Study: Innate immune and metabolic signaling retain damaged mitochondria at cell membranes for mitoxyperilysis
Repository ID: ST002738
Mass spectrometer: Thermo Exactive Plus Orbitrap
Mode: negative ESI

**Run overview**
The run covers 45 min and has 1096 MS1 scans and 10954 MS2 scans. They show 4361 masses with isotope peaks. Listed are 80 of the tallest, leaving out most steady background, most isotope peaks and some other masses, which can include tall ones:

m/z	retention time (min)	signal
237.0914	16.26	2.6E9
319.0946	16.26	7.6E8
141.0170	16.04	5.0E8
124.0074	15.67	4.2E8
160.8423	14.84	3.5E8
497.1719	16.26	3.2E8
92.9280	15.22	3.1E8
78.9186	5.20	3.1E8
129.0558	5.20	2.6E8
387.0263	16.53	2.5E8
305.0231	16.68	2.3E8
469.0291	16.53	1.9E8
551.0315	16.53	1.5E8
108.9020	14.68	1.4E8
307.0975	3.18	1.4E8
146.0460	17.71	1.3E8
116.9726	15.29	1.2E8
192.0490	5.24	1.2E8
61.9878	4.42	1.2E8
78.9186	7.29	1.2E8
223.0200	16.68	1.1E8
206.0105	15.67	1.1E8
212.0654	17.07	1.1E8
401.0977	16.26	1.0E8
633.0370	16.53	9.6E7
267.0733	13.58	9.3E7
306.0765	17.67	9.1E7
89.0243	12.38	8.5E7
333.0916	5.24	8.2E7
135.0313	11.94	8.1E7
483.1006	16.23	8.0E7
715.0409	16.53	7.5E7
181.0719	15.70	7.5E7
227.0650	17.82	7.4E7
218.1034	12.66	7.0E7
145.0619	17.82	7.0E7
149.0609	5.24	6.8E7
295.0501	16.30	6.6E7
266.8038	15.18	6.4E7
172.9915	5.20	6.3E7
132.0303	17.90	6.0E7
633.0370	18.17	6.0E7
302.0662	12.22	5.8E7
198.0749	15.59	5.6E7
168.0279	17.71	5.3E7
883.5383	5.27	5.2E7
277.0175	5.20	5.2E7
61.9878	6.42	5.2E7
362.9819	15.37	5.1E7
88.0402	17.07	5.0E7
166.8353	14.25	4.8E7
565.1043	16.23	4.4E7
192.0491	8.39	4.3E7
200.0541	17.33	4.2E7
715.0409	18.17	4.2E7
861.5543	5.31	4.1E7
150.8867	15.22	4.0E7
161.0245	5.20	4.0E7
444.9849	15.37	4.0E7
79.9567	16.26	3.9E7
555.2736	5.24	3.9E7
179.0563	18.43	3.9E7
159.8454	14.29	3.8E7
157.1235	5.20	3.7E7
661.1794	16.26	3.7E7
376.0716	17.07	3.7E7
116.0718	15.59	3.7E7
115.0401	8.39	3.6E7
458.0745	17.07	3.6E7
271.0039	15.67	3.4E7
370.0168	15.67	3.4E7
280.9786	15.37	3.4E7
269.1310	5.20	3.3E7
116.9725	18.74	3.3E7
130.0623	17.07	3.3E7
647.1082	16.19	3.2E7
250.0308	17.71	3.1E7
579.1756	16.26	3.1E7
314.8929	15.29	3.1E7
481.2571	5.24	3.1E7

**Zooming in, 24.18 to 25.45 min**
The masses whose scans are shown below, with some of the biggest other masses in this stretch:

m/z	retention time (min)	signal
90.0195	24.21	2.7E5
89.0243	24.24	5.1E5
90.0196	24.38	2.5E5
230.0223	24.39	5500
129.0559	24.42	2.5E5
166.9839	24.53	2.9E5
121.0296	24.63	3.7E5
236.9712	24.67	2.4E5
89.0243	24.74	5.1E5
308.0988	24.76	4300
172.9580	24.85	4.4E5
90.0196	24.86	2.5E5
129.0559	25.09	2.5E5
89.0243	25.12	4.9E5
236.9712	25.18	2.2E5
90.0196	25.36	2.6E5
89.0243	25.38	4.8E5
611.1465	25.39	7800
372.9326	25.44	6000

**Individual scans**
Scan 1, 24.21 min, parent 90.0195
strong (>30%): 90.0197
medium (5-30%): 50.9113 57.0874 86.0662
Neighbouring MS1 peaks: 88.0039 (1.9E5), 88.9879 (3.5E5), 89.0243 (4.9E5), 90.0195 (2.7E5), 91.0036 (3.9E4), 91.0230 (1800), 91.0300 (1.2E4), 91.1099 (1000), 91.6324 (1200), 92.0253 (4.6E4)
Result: Ion formula probably C2H4NO3-.

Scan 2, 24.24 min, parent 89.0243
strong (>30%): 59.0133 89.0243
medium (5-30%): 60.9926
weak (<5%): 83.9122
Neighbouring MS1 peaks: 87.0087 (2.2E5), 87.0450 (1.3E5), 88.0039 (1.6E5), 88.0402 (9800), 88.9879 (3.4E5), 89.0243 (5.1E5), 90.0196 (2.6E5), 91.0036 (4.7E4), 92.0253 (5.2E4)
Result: Ion formula probably C3H5O3-.
Peaks: 59.0133 C2H3O2- loss of CH2O; 60.9926 CHO3- loss of C2H4; 89.0243 precursor

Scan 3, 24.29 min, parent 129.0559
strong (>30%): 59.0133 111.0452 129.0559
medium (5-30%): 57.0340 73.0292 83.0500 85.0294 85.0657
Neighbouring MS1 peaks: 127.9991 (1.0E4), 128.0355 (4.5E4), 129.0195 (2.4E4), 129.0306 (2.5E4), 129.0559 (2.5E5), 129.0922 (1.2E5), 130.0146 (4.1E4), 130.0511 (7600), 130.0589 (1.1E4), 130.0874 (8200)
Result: Ion formula C6H9O3-; adduct and structure open.
Peaks: 57.0340 C3H5O- loss of C3H4O2; 59.0133 C2H3O2- loss of C4H6O; 73.0292 C3H5O2- loss of C3H4O; 83.0500 C5H7O- loss of CH2O2; 85.0294 C4H5O2- loss of C2H4O; 85.0657 C5H9O- loss of CO2; 111.0452 C6H7O2- loss of H2O; 129.0559 precursor

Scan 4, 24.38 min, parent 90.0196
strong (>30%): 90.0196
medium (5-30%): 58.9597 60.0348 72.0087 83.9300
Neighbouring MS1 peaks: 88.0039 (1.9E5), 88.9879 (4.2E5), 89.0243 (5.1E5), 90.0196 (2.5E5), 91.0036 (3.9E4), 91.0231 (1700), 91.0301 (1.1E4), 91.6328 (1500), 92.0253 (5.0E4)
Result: C2H4NO3-; most likely C2H5NO3 as [M-H]-. No structure assigned.

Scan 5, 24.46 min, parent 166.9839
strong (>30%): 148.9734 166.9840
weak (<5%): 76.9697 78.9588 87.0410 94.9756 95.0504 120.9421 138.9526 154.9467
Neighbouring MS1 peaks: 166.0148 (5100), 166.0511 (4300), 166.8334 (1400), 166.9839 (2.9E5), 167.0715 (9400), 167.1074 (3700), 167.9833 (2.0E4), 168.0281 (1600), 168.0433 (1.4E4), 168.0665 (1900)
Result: Likely iron adduct ion: FeC3H11O2S-. This scan alone may not settle the call.

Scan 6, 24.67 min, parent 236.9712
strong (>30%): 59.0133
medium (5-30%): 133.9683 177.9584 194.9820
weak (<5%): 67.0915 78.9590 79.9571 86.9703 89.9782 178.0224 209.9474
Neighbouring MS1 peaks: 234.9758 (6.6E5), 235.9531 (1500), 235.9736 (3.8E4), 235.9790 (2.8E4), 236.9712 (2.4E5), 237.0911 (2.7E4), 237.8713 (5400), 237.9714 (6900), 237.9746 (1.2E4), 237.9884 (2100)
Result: Candidate ion formulas, none certain: C6H5O8S- 0.80. If right, neutral C6H6O8S, [M-H]-. Small ions: 59.0133 C2H3O2-.

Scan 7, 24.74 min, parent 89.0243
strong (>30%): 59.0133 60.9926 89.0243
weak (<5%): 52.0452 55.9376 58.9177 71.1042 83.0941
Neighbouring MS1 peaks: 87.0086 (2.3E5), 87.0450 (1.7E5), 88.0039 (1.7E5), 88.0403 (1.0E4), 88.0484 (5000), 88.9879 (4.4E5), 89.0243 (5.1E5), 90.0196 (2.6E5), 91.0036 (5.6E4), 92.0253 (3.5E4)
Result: Ion formula probably C3H5O3-.
Peaks: 59.0133 C2H3O2- loss of CH2O; 60.9926 CHO3- loss of C2H4; 89.0243 precursor

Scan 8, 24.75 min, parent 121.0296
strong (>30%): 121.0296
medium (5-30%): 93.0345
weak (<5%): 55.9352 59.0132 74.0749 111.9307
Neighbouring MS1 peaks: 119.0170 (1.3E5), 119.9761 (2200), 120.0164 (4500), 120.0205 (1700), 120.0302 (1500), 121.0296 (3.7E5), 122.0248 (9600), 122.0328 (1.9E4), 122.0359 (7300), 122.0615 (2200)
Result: C7H5O2-; most likely C7H6O2 as [M-H]-. No structure assigned.
Peaks: 93.0345 C6H5O- loss of CO; 121.0296 precursor

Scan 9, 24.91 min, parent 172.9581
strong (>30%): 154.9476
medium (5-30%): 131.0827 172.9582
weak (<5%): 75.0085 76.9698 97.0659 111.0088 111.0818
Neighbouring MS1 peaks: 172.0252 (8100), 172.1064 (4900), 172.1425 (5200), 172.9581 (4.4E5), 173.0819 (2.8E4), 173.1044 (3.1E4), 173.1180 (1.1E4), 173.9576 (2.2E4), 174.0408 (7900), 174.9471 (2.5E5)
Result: Reads as inorganic or metal-containing ion.

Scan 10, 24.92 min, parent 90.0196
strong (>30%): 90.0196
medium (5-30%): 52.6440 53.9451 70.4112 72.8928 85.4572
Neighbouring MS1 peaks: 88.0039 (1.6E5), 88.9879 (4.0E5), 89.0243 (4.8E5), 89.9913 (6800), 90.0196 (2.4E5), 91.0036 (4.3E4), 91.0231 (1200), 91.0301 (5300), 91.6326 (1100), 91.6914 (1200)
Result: Ion formula probably C2H4NO3-. This scan alone may not settle the call.

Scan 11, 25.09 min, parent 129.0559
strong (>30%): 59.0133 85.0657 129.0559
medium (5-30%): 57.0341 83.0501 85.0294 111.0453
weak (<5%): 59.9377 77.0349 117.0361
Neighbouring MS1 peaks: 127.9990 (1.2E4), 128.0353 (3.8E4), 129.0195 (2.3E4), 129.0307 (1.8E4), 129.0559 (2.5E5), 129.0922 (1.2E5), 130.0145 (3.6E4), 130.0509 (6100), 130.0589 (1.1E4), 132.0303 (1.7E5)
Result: Ion formula C6H9O3-; adduct and structure open.
Peaks: 57.0341 C3H5O- loss of C3H4O2; 59.0133 C2H3O2- loss of C4H6O; 83.0501 C5H7O- loss of CH2O2; 85.0294 C4H5O2- loss of C2H4O; 85.0657 C5H9O- loss of CO2; 111.0453 C6H7O2- loss of H2O; 129.0559 precursor

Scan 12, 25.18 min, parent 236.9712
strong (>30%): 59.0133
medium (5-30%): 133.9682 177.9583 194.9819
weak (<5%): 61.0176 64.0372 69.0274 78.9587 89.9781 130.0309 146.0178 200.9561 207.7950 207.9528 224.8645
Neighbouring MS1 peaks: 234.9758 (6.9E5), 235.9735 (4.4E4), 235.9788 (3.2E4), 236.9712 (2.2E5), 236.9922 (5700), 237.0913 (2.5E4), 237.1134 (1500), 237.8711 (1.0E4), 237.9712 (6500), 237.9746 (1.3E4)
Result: Candidate ion formulas, none certain: C6H5O8S- 0.73. If right, neutral C6H6O8S, [M-H]-. Small ions: 59.0133 C2H3O2-.

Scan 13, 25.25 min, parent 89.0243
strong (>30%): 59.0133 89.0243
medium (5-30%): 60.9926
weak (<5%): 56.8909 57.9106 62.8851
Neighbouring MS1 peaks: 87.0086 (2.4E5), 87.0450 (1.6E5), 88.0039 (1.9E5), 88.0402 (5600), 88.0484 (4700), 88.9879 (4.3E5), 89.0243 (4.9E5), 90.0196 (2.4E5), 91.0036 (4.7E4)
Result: Ion formula probably C3H5O3-.
Peaks: 59.0133 C2H3O2- loss of CH2O; 60.9926 CHO3- loss of C2H4; 89.0243 precursor

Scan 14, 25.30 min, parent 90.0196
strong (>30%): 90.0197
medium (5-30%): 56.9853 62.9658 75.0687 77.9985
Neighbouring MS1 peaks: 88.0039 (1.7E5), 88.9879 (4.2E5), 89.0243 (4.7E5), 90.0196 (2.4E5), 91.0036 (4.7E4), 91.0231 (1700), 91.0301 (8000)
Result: Ion formula probably C2H4NO3-.

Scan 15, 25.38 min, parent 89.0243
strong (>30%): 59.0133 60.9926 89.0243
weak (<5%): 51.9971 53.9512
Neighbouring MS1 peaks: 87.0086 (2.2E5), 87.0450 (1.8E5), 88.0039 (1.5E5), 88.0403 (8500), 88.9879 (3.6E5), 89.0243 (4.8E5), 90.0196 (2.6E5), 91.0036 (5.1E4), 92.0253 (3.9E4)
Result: C3H5O3-; most likely C3H6O3 as [M-H]-. No structure assigned. This scan alone may not settle the call.
Ranked candidates for C3H6O3 [M-H]-: Glyceraldehyde, O=CC(O)CO, p=0.44; 2-(hydroxymethyl)oxiran-2-ol, OCC1(O)CO1, p=0.05; Methoxyacetic acid, COCC(=O)O, p=0.05; other, p=0.46
Peaks: 59.0133 C2H3O2- loss of CH2O; 60.9926 CHO3- loss of C2H4; 89.0243 precursor

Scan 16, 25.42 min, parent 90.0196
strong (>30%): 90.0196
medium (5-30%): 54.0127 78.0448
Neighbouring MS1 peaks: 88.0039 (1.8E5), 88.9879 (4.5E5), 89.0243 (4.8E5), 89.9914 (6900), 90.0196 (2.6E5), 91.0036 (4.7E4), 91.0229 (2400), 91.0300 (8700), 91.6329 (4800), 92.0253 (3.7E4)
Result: Ion formula probably C2H4NO3-. This scan alone may not settle the call.

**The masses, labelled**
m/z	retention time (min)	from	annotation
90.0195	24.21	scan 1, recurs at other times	tentatively C2H4NO3- (perhaps background, or a peak's tail)
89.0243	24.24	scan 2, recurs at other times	tentatively C3H5O3- (perhaps background, or a peak's tail)
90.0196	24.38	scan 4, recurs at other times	probably C2H5NO3 [M-H]- (perhaps background, or a peak's tail)
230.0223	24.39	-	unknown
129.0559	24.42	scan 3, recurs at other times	C6H9O3- (perhaps background, or a peak's tail)
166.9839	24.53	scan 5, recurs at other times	probably an iron adduct ion (perhaps background, or a peak's tail)
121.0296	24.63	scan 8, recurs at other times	probably C7H6O2 [M-H]- (perhaps background, or a peak's tail)
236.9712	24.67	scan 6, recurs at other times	unknown (perhaps background, or a peak's tail)
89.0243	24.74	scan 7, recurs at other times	tentatively C3H5O3- (perhaps background, or a peak's tail)
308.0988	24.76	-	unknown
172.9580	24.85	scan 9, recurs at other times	probably an inorganic or metal-containing ion (perhaps background, or a peak's tail)
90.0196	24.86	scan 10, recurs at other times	tentatively C2H4NO3- (perhaps background, or a peak's tail)
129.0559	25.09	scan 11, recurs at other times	C6H9O3- (perhaps background, or a peak's tail)
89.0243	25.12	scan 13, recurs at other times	tentatively C3H5O3- (perhaps background, or a peak's tail)
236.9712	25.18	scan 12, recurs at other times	unknown (perhaps background, or a peak's tail)
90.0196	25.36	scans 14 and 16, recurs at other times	tentatively C2H4NO3- (perhaps background, or a peak's tail)
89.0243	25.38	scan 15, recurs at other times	probably C3H6O3 [M-H]- (perhaps background, or a peak's tail)
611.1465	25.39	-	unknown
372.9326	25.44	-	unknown